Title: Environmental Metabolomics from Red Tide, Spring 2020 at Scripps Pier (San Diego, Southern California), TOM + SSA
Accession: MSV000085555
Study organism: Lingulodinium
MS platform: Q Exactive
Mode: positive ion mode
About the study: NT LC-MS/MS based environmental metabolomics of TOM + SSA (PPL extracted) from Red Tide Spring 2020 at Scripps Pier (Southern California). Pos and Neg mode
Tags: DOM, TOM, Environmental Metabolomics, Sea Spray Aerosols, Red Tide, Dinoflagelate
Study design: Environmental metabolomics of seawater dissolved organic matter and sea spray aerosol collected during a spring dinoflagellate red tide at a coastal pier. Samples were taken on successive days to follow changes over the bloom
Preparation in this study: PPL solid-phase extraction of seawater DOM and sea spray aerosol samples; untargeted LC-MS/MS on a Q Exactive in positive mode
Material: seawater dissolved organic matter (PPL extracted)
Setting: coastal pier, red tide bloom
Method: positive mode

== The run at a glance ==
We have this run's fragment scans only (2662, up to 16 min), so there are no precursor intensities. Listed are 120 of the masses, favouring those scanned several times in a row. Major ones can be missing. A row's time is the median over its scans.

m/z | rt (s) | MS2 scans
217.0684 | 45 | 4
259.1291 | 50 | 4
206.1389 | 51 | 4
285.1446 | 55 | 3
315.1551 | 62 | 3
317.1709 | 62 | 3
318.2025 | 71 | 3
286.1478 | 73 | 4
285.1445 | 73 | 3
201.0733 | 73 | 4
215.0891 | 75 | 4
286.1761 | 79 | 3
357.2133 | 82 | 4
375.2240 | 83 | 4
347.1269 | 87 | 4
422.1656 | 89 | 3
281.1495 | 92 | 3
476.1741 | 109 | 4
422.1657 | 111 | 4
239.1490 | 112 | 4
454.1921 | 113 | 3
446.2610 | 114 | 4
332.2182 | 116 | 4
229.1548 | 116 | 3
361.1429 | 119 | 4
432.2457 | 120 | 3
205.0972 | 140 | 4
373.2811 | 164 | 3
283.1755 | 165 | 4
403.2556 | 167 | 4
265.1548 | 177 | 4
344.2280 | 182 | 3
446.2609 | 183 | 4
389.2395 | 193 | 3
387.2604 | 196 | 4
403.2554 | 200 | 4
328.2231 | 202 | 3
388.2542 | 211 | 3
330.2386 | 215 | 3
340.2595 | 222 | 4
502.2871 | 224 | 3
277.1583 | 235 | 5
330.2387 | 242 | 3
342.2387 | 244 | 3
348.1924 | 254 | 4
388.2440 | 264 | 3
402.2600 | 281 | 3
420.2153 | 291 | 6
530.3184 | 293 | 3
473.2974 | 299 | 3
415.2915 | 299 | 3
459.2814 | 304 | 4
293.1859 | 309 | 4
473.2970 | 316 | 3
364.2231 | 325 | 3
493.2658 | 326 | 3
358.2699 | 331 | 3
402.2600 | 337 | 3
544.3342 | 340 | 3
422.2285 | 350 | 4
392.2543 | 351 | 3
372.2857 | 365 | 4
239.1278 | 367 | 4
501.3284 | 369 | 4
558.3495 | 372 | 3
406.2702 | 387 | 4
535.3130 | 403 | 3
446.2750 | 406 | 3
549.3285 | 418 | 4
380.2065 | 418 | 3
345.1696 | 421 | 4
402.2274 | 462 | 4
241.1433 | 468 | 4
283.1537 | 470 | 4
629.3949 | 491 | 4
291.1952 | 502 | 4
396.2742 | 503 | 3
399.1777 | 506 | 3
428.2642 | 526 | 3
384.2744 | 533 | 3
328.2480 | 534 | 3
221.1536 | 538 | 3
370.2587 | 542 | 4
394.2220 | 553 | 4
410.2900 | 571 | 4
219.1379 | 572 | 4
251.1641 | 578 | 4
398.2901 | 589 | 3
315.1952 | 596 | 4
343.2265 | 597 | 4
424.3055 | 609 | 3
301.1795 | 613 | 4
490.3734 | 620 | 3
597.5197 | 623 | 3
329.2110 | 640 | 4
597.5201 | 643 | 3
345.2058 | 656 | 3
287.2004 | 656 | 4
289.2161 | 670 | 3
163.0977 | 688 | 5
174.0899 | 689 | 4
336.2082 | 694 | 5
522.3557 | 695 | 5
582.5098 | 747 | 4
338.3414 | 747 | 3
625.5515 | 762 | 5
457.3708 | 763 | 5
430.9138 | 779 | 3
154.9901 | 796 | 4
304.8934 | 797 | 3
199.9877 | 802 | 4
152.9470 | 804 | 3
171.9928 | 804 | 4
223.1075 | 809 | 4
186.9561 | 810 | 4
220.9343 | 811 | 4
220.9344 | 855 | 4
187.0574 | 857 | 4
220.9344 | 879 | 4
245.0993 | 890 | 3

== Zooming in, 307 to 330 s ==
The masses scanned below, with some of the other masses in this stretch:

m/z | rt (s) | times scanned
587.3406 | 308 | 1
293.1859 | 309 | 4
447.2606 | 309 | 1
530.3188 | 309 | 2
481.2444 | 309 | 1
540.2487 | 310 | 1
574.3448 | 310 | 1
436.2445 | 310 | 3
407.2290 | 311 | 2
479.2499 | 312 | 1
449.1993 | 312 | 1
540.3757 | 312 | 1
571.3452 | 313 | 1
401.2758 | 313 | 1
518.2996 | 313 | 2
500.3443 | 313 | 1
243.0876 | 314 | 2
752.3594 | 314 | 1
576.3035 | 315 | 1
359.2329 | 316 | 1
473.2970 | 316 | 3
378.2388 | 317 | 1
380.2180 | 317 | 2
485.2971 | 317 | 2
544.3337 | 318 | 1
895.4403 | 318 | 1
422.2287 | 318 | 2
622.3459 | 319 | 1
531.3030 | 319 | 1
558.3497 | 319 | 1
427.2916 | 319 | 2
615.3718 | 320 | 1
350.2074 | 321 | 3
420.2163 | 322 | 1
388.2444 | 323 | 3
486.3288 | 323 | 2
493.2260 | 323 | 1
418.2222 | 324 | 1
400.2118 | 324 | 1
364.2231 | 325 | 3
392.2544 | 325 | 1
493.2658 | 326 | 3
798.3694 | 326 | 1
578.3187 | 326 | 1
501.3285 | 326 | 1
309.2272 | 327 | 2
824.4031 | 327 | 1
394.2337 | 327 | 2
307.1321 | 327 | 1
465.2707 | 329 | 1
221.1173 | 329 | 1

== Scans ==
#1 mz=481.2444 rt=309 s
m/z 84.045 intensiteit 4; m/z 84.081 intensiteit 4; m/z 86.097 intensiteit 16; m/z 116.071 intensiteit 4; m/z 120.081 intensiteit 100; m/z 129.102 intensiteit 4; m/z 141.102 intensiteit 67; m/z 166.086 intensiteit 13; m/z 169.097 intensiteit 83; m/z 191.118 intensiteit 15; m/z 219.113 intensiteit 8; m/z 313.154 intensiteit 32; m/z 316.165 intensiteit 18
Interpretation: Likely formula C26H32N4O5 ([M+H]+, ion C26H33N4O5+). Likely class: Polypeptides.
Candidates for C26H32N4O5 [M+H]+, with the chance of each:
  CC(NC(=O)C1CCCN1)C(=O)NC(Cc1ccccc1)C(=O)NC(Cc1ccccc1)C(=O)O (in silico): 0.22
  none of these: 0.78
Peak assignments:
  316.165 = C17H22N3O3+
  313.154 = C18H21N2O3+
  219.113 = C12H15N2O2+
  191.118 = C11H15N2O+
  169.097 = C8H13N2O2+
  166.086 = C9H12NO2+
  141.102 = C7H13N2O+
  116.071 = C5H10NO2+
  86.097 = C5H12N+

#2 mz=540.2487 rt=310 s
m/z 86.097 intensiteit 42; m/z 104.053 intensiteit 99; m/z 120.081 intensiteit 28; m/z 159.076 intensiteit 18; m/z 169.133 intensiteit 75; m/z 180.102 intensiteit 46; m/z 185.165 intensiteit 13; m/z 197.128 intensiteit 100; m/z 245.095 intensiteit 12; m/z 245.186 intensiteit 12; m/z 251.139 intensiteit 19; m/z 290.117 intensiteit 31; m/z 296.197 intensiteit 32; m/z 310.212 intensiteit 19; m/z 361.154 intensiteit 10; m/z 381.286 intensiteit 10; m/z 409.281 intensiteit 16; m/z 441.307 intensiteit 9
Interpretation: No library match. Tentative formulas, best first: C24H38N5O7S+ 0.09. Low-mass fragments fit 169.133 C9H17N2O+, 159.076 C6H11N2O3+, 86.097 C5H12N+. Commonly read as 86.097 (leucine or isoleucine immonium), though other structures fit.

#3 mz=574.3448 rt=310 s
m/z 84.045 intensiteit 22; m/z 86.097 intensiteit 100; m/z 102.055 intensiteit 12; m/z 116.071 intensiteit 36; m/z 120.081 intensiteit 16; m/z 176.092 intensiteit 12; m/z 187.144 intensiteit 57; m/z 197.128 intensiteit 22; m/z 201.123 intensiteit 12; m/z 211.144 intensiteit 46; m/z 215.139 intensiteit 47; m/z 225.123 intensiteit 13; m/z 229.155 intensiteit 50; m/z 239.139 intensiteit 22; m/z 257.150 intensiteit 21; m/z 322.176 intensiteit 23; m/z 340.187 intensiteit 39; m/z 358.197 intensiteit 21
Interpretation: Likely formula C26H47N5O9 ([M+H]+, ion C26H48N5O9+). Likely class: Carboxylic acids and derivatives.
Peak assignments:
  358.197 = C16H28N3O6+
  340.187 = C16H26N3O5+
  322.176 = C16H24N3O4+
  257.150 = C12H21N2O4+
  239.139 = C12H19N2O3+
  229.155 = C11H21N2O3+
  225.123 = C11H17N2O3+
  215.139 = C10H19N2O3+
  211.144 = C11H19N2O2+
  201.123 = C9H17N2O3+
  197.128 = C10H17N2O2+
  187.144 = C9H19N2O2+
  176.092 = C7H14NO4+
  116.071 = C5H10NO2+
  102.055 = C4H8NO2+
  86.097 = C5H12N+
  84.045 = C4H6NO+

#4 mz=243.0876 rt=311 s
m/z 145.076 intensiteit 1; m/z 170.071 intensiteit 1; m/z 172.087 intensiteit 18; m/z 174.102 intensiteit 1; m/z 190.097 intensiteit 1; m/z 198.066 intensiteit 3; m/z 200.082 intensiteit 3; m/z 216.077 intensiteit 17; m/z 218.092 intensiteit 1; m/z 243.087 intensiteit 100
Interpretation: [M+H]+, C12H10N4O2, Cc1cc2nc3[nH]c(=O)[nH]c(=O)c3nc2cc1C, lumichrome [level 2]. (Organoheterocyclic compounds > Pteridines and derivatives).
Peak assignments:
  243.087 = precursor
  216.077 = C11H10N3O2+ loss of HCN
  200.082 = C11H10N3O+ loss of HNCO
  198.066 = C11H8N3O+ loss of CH3NO
  172.087 = C10H10N3+ loss of C2HNO2

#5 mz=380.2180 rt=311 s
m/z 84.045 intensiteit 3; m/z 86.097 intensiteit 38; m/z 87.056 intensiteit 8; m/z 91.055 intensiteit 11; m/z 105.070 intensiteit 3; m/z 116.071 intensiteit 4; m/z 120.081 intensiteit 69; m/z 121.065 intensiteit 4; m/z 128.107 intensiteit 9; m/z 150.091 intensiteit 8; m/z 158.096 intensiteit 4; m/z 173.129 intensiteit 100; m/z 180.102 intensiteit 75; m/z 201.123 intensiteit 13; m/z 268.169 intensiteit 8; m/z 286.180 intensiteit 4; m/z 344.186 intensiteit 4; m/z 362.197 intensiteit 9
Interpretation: Likely formula C19H29N3O5 ([M+H]+, ion C19H30N3O5+). Likely class: Polypeptides.
Peak assignments:
  286.180 = C18H24NO2+ loss of CH6N2O3
  268.169 = C18H22NO+
  201.123 = C9H17N2O3+
  180.102 = C10H14NO2+
  173.129 = C8H17N2O2+
  158.096 = C11H12N+
  150.091 = C9H12NO+
  128.107 = C7H14NO+
  91.055 = C7H7+
  87.056 = C3H7N2O+
  86.097 = C5H12N+

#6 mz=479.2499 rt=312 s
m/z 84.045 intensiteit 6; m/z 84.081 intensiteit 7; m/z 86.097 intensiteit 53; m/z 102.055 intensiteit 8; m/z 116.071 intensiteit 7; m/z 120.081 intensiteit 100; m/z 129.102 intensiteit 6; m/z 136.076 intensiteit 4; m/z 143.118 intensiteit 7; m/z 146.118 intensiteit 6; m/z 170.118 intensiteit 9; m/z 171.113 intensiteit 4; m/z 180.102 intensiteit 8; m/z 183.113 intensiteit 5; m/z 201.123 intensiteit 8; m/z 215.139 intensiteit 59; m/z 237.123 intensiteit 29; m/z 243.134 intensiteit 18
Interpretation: Likely formula C23H34N4O7 ([M+H]+, ion C23H35N4O7+).
Peak assignments:
  243.134 = C11H19N2O4+
  237.123 = C12H17N2O3+
  215.139 = C10H19N2O3+
  201.123 = C9H17N2O3+
  183.113 = C9H15N2O2+
  180.102 = C10H14NO2+
  171.113 = C8H15N2O2+
  170.118 = C9H16NO2+
  146.118 = C7H16NO2+
  143.118 = C7H15N2O+
  129.102 = C6H13N2O+
  116.071 = C5H10NO2+
  102.055 = C4H8NO2+
  86.097 = C5H12N+
  84.081 = C5H10N+
  84.045 = C4H6NO+

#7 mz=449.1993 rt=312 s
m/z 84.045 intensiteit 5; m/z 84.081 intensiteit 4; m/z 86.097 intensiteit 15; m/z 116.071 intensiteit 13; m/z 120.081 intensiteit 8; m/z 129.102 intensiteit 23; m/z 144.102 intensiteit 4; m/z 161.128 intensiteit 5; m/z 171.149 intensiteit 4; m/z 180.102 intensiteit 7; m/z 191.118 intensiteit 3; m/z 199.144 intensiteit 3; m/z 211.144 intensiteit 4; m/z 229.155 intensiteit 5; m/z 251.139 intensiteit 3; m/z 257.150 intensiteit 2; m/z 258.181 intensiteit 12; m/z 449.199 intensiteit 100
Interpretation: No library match. Tentative formulas, best first: C16H29N6O9+ 0.10. Low-mass fragments fit 171.149 C9H19N2O+, 161.128 C7H17N2O2+, 144.102 C7H14NO2+, 129.102 C6H13N2O+, 116.071 C5H10NO2+, 86.097 C5H12N+, 84.081 C5H10N+, 84.045 C4H6NO+. Commonly read as 86.097 (leucine or isoleucine immonium), 84.081 (lysine or pipecolate immonium), 84.045 (glutamate or glutamine fragment), though other structures fit.

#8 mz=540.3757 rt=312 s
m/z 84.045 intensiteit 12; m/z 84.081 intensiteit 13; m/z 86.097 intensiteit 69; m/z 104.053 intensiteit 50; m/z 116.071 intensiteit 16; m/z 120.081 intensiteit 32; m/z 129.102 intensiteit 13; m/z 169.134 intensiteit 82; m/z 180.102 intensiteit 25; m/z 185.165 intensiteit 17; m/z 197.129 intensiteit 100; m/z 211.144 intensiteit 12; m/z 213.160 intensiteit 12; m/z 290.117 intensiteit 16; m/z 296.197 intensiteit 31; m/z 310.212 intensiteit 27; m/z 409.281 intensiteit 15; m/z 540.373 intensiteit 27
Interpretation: Likely formula C27H49N5O6 ([M+H]+, ion C27H50N5O6+). Likely class: Polypeptides.
Peak assignments:
  540.373 = precursor
  409.281 = C21H37N4O4+
  310.212 = C16H28N3O3+
  296.197 = C15H26N3O3+
  290.117 = C19H16NO2+
  213.160 = C11H21N2O2+
  211.144 = C11H19N2O2+
  197.129 = C10H17N2O2+
  185.165 = C10H21N2O+
  180.102 = C10H14NO2+
  169.134 = C9H17N2O+
  129.102 = C6H13N2O+
  116.071 = C5H10NO2+
  86.097 = C5H12N+
  84.081 = C5H10N+
  84.045 = C4H6NO+

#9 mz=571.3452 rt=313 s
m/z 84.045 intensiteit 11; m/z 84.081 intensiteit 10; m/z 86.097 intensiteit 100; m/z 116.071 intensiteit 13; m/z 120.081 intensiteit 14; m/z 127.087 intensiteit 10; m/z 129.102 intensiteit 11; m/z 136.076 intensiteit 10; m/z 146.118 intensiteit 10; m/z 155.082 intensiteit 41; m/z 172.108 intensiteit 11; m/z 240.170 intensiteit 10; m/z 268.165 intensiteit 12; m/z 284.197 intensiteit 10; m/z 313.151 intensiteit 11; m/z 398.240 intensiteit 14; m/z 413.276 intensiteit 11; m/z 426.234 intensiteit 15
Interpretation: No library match. Tentative formulas, best first: C26H47N6O8+ 0.24. Low-mass fragments fit 172.108 C7H14N3O2+, 155.082 C7H11N2O2+, 146.118 C7H16NO2+, 136.076 C8H10NO+, 129.102 C6H13N2O+, 127.087 C6H11N2O+, 116.071 C5H10NO2+, 86.097 C5H12N+, 84.081 C5H10N+, 84.045 C4H6NO+. Commonly read as 86.097 (leucine or isoleucine immonium), though other structures fit.

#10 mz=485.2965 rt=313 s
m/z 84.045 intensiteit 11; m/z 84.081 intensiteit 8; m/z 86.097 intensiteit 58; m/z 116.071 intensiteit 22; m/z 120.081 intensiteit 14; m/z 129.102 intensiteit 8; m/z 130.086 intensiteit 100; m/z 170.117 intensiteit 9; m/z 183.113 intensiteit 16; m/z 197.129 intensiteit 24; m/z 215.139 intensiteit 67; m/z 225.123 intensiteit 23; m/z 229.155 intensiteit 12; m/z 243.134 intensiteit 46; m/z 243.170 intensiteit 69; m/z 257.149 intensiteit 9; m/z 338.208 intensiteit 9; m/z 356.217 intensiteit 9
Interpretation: Likely formula C23H40N4O7 ([M+H]+, ion C23H41N4O7+).
Peak assignments:
  356.217 = C17H30N3O5+
  338.208 = C17H28N3O4+
  257.149 = C12H21N2O4+
  243.170 = C12H23N2O3+
  243.134 = C11H19N2O4+
  229.155 = C11H21N2O3+
  225.123 = C11H17N2O3+
  215.139 = C10H19N2O3+
  197.129 = C10H17N2O2+
  183.113 = C9H15N2O2+
  170.117 = C9H16NO2+
  130.086 = C6H12NO2+
  129.102 = C6H13N2O+
  116.071 = C5H10NO2+
  86.097 = C5H12N+
  84.081 = C5H10N+
  84.045 = C4H6NO+

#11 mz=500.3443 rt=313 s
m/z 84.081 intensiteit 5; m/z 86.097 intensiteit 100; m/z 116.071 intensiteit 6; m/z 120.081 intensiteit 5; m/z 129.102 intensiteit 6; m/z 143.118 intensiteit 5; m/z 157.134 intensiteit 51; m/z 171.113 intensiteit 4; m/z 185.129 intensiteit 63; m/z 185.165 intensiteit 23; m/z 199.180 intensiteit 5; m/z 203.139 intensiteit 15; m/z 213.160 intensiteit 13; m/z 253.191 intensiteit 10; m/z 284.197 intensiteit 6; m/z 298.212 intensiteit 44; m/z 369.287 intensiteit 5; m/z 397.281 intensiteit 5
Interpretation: Likely formula C24H45N5O6 ([M+H]+, ion C24H46N5O6+).
Peak assignments:
  397.281 = C20H37N4O4+
  369.287 = C19H37N4O3+
  298.212 = C15H28N3O3+
  284.197 = C14H26N3O3+
  253.191 = C14H25N2O2+
  213.160 = C11H21N2O2+
  203.139 = C9H19N2O3+
  199.180 = C11H23N2O+
  185.165 = C10H21N2O+
  185.129 = C9H17N2O2+
  171.113 = C8H15N2O2+
  157.134 = C8H17N2O+
  143.118 = C7H15N2O+
  129.102 = C6H13N2O+
  116.071 = C5H10NO2+
  86.097 = C5H12N+
  84.081 = C5H10N+

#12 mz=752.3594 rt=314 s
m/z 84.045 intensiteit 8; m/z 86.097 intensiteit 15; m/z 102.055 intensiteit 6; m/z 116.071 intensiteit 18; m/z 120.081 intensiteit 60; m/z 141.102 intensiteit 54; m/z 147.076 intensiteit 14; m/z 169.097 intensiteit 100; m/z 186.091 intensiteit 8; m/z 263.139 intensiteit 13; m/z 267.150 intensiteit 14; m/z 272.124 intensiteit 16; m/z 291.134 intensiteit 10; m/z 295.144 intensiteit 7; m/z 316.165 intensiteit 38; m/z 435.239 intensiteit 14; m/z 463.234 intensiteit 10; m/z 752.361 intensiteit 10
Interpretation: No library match. Tentative formulas, best first: C36H54N3O14+ 0.15. Low-mass fragments fit 169.097 C8H13N2O2+, 147.076 C5H11N2O3+, 141.102 C7H13N2O+, 116.071 C5H10NO2+, 102.055 C4H8NO2+, 86.097 C5H12N+, 84.045 C4H6NO+.

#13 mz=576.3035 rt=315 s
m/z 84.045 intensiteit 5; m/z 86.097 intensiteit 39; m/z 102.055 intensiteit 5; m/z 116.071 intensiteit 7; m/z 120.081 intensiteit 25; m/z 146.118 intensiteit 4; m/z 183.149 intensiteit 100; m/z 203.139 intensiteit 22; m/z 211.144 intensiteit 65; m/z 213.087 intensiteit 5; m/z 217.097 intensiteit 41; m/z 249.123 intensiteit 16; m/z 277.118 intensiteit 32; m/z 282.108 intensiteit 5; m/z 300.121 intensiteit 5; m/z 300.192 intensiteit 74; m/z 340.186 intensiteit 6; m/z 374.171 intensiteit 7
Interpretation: Likely formula C28H41N5O8 ([M+H]+, ion C28H42N5O8+). Likely class: Polypeptides.
Peak assignments:
  374.171 = C19H24N3O5+
  340.186 = C16H26N3O5+
  300.192 = C14H26N3O4+
  282.108 = C12H16N3O5+
  277.118 = C14H17N2O4+
  249.123 = C13H17N2O3+
  217.097 = C12H13N2O2+
  213.087 = C9H13N2O4+
  211.144 = C11H19N2O2+
  203.139 = C9H19N2O3+
  183.149 = C10H19N2O+
  146.118 = C7H16NO2+
  116.071 = C5H10NO2+
  102.055 = C4H8NO2+
  86.097 = C5H12N+
  84.045 = C4H6NO+

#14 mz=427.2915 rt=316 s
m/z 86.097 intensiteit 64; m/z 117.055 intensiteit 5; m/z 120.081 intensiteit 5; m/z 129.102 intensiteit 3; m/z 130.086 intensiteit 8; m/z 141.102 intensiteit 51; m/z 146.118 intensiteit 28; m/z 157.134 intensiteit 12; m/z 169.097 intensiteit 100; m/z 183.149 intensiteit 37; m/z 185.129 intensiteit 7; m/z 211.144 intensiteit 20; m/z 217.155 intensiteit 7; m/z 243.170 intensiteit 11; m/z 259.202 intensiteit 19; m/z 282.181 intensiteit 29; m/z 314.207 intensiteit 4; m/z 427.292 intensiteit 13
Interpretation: Best ion formula, uncertain: C21H39N4O5+. This ion alone may not settle the call.
Peak assignments:
  427.292 = precursor
  282.181 = C14H24N3O3+
  259.202 = C13H27N2O3+
  243.170 = C12H23N2O3+
  217.155 = C10H21N2O3+
  211.144 = C11H19N2O2+
  185.129 = C9H17N2O2+
  183.149 = C10H19N2O+
  169.097 = C8H13N2O2+
  157.134 = C8H17N2O+
  146.118 = C7H16NO2+
  141.102 = C7H13N2O+
  130.086 = C6H12NO2+
  117.055 = C5H9O3+
  86.097 = C5H12N+

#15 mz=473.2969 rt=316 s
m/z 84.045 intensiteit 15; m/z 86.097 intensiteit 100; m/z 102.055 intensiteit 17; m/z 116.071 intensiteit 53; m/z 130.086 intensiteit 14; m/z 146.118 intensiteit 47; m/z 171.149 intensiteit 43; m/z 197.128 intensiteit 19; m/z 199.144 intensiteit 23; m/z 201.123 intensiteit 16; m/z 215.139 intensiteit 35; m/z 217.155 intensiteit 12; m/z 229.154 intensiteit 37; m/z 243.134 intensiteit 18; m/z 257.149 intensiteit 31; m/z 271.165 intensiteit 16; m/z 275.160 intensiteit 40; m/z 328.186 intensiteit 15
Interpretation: Likely formula C22H40N4O7 ([M+H]+, ion C22H41N4O7+). A better scan would help confirm this.
Peak assignments:
  328.186 = C15H26N3O5+
  275.160 = C12H23N2O5+
  271.165 = C13H23N2O4+
  257.149 = C12H21N2O4+
  243.134 = C11H19N2O4+
  229.154 = C11H21N2O3+
  217.155 = C10H21N2O3+
  215.139 = C10H19N2O3+
  201.123 = C9H17N2O3+
  199.144 = C10H19N2O2+
  197.128 = C10H17N2O2+
  171.149 = C9H19N2O+
  146.118 = C7H16NO2+
  130.086 = C6H12NO2+
  116.071 = C5H10NO2+
  102.055 = C4H8NO2+
  86.097 = C5H12N+
  84.045 = C4H6NO+

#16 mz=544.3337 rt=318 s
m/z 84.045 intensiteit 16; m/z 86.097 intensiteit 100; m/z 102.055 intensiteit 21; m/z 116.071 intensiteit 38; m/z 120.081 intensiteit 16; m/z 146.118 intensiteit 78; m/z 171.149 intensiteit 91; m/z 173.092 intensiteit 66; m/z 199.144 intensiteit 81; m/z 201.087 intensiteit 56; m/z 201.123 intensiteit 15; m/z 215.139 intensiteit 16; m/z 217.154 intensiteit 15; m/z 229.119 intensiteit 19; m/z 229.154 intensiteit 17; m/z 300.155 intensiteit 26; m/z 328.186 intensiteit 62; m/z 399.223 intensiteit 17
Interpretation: Likely formula C25H45N5O8 ([M+H]+, ion C25H46N5O8+). A better scan would help confirm this.
Peak assignments:
  399.223 = C18H31N4O6+
  328.186 = C15H26N3O5+
  300.155 = C13H22N3O5+
  229.154 = C11H21N2O3+
  229.119 = C10H17N2O4+
  217.154 = C10H21N2O3+
  215.139 = C10H19N2O3+
  201.123 = C9H17N2O3+
  201.087 = C8H13N2O4+
  199.144 = C10H19N2O2+
  173.092 = C7H13N2O3+
  171.149 = C9H19N2O+
  146.118 = C7H16NO2+
  116.071 = C5H10NO2+
  102.055 = C4H8NO2+
  86.097 = C5H12N+
  84.045 = C4H6NO+

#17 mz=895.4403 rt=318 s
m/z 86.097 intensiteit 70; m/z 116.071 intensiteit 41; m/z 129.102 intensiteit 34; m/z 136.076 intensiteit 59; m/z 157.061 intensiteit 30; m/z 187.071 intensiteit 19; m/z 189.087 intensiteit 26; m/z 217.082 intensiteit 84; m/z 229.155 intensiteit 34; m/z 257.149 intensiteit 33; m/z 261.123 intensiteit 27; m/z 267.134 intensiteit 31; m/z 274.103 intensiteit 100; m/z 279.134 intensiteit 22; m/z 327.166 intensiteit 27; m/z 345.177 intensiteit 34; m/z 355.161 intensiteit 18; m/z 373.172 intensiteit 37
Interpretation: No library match. Formula: undetermined. Low-mass fragments fit 157.061 C6H9N2O3+, 136.076 C8H10NO+, 129.102 C6H13N2O+, 116.071 C5H10NO2+, 86.097 C5H12N+. Commonly read as 136.076 (tyrosine immonium), 86.097 (leucine or isoleucine immonium), though other structures fit.

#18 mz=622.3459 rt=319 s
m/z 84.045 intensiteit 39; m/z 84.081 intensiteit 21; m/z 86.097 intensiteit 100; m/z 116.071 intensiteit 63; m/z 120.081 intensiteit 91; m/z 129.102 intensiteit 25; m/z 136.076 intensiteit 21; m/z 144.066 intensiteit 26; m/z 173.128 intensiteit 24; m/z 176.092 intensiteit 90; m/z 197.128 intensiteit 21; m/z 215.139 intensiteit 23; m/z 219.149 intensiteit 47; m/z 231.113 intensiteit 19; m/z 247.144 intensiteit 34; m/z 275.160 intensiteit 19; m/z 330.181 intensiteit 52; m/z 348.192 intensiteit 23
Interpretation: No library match. Formula: undetermined. Low-mass fragments fit 173.128 C8H17N2O2+, 144.066 C6H10NO3+, 136.076 C8H10NO+, 129.102 C6H13N2O+, 116.071 C5H10NO2+, 86.097 C5H12N+, 84.081 C5H10N+, 84.045 C4H6NO+. Commonly read as 136.076 (tyrosine immonium), 86.097 (leucine or isoleucine immonium), 84.081 (lysine or pipecolate immonium), though other structures fit.

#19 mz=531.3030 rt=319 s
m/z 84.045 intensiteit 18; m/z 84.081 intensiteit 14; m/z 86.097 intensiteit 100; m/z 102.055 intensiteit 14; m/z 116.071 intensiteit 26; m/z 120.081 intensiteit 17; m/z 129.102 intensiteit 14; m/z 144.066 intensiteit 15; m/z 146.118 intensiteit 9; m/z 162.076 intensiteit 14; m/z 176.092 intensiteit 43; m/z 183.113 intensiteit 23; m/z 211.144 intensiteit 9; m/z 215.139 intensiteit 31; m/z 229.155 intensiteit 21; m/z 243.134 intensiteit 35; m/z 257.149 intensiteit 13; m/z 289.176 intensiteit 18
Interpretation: Best ion formula, uncertain: C24H43N4O9+.
Peak assignments:
  289.176 = C13H25N2O5+
  257.149 = C12H21N2O4+
  243.134 = C11H19N2O4+
  229.155 = C11H21N2O3+
  215.139 = C10H19N2O3+
  211.144 = C11H19N2O2+
  183.113 = C9H15N2O2+
  176.092 = C7H14NO4+
  162.076 = C6H12NO4+
  146.118 = C7H16NO2+
  144.066 = C6H10NO3+
  129.102 = C6H13N2O+
  116.071 = C5H10NO2+
  102.055 = C4H8NO2+
  86.097 = C5H12N+
  84.081 = C5H10N+
  84.045 = C4H6NO+

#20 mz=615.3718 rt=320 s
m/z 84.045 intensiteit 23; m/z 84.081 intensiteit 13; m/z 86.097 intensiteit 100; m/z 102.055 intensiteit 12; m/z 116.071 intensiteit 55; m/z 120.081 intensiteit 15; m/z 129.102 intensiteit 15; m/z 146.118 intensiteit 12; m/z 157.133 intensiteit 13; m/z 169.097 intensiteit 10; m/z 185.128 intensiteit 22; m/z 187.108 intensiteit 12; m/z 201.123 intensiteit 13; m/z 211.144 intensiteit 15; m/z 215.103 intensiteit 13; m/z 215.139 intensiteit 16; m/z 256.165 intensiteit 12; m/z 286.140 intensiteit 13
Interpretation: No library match. Tentative formulas, best first: C28H51N6O9+ 0.24. Low-mass fragments fit 169.097 C8H13N2O2+, 157.133 C8H17N2O+, 146.118 C7H16NO2+, 129.102 C6H13N2O+, 116.071 C5H10NO2+, 102.055 C4H8NO2+, 86.097 C5H12N+, 84.081 C5H10N+, 84.045 C4H6NO+. Commonly read as 86.097 (leucine or isoleucine immonium), 84.045 (glutamate or glutamine fragment), though other structures fit.

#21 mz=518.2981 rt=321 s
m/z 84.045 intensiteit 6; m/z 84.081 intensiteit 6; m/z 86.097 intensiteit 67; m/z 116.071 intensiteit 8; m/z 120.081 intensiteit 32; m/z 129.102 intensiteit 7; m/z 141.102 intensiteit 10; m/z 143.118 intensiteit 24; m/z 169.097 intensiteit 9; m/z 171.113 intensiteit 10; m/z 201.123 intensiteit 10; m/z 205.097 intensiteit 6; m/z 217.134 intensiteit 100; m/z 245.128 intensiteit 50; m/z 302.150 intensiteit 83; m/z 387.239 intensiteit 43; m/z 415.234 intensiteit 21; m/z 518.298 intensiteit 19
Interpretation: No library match. Formula: undetermined. Low-mass fragments fit 171.113 C8H15N2O2+, 169.097 C8H13N2O2+, 143.118 C7H15N2O+, 141.102 C7H13N2O+, 129.102 C6H13N2O+, 116.071 C5H10NO2+, 86.097 C5H12N+, 84.081 C5H10N+, 84.045 C4H6NO+. Commonly read as 86.097 (leucine or isoleucine immonium), though other structures fit.

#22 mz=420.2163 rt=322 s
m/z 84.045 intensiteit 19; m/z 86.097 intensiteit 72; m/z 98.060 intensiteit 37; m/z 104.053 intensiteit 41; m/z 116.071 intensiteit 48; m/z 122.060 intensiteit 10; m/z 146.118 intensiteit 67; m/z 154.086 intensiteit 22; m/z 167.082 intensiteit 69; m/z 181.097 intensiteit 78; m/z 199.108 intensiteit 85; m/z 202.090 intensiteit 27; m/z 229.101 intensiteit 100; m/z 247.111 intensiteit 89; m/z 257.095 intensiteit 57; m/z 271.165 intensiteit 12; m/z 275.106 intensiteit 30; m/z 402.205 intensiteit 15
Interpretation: Likely formula C18H33N3O6S ([M+H]+, ion C18H34N3O6S+).
Peak assignments:
  402.205 = C18H32N3O5S+ loss of H2O
  275.106 = C11H19N2O4S+
  271.165 = C13H23N2O4+
  257.095 = C11H17N2O3S+
  247.111 = C10H19N2O3S+
  202.090 = C9H16NO2S+
  199.108 = C9H15N2O3+
  181.097 = C9H13N2O2+
  167.082 = C8H11N2O2+
  154.086 = C8H12NO2+
  146.118 = C7H16NO2+
  122.060 = C7H8NO+
  116.071 = C5H10NO2+
  104.053 = C4H10NS+
  98.060 = C5H8NO+
  86.097 = C5H12N+
  84.045 = C4H6NO+

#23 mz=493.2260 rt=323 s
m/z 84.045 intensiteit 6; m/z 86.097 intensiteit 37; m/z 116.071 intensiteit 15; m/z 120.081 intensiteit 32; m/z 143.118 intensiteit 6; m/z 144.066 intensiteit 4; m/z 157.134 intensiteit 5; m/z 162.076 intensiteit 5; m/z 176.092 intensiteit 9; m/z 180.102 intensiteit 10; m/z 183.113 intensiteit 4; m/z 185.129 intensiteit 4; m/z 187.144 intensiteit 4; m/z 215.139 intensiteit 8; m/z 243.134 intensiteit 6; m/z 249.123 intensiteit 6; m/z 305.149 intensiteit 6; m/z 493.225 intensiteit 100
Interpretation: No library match. Tentative formulas, best first: C18H33N6O10+ 0.09. Low-mass fragments fit 157.134 C8H17N2O+, 144.066 C6H10NO3+, 143.118 C7H15N2O+, 116.071 C5H10NO2+, 86.097 C5H12N+, 84.045 C4H6NO+. Commonly read as 86.097 (leucine or isoleucine immonium), 84.045 (glutamate or glutamine fragment), though other structures fit.

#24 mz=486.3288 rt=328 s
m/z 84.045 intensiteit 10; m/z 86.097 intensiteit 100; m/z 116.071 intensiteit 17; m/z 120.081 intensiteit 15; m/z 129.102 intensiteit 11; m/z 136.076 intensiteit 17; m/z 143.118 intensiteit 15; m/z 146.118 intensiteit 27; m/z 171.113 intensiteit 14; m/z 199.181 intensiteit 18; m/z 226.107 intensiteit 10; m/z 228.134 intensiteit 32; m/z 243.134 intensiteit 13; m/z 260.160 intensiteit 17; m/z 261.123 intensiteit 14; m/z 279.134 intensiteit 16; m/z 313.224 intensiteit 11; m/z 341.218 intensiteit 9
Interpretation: Best ion formula, uncertain: C23H44N5O6+. A better scan would help confirm this.
Peak assignments:
  341.218 = C16H29N4O4+
  313.224 = C15H29N4O3+
  261.123 = C14H17N2O3+
  260.160 = C11H22N3O4+
  243.134 = C11H19N2O4+
  228.134 = C10H18N3O3+
  226.107 = C11H16NO4+
  199.181 = C11H23N2O+
  171.113 = C8H15N2O2+
  146.118 = C7H16NO2+
  143.118 = C7H15N2O+
  136.076 = C8H10NO+
  129.102 = C6H13N2O+
  116.071 = C5H10NO2+
  86.097 = C5H12N+
  84.045 = C4H6NO+

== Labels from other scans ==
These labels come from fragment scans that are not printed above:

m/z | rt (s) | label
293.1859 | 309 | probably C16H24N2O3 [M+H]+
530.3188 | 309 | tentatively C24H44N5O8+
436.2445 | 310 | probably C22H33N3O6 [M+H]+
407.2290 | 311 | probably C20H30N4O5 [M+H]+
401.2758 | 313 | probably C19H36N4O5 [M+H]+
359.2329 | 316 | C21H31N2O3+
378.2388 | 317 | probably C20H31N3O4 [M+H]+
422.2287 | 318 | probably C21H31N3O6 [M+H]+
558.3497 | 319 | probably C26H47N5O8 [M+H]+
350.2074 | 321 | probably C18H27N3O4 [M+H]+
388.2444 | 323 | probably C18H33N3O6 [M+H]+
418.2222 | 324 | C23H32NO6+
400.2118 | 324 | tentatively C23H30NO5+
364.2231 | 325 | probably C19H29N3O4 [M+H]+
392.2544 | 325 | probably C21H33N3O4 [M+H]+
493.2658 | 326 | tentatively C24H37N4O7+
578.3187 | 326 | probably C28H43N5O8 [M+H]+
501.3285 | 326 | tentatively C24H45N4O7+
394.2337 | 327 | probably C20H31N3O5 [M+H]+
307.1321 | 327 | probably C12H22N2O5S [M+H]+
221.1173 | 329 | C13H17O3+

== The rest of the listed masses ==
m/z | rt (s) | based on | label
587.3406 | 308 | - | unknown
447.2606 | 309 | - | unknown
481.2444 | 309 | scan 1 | probably C26H32N4O5 [M+H]+
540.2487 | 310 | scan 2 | unknown
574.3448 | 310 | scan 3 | probably C26H47N5O9 [M+H]+
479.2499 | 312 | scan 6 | probably C23H34N4O7 [M+H]+
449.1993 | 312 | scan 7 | unknown
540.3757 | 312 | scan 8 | probably C27H49N5O6 [M+H]+
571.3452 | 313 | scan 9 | unknown
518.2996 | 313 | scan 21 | unknown
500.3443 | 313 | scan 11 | probably C24H45N5O6 [M+H]+
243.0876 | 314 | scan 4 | putatively lumichrome, C12H10N4O2 [M+H]+
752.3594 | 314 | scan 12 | unknown
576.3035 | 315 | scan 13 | probably C28H41N5O8 [M+H]+
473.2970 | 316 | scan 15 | probably C22H40N4O7 [M+H]+
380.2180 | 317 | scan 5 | probably C19H29N3O5 [M+H]+
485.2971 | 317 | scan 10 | probably C23H40N4O7 [M+H]+
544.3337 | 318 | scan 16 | probably C25H45N5O8 [M+H]+
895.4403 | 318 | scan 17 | unknown
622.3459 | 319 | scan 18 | unknown
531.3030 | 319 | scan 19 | tentatively C24H43N4O9+
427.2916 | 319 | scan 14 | tentatively C21H39N4O5+
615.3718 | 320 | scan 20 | unknown
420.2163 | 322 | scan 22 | probably C18H33N3O6S [M+H]+
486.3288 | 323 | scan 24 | tentatively C23H44N5O6+
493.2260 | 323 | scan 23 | unknown
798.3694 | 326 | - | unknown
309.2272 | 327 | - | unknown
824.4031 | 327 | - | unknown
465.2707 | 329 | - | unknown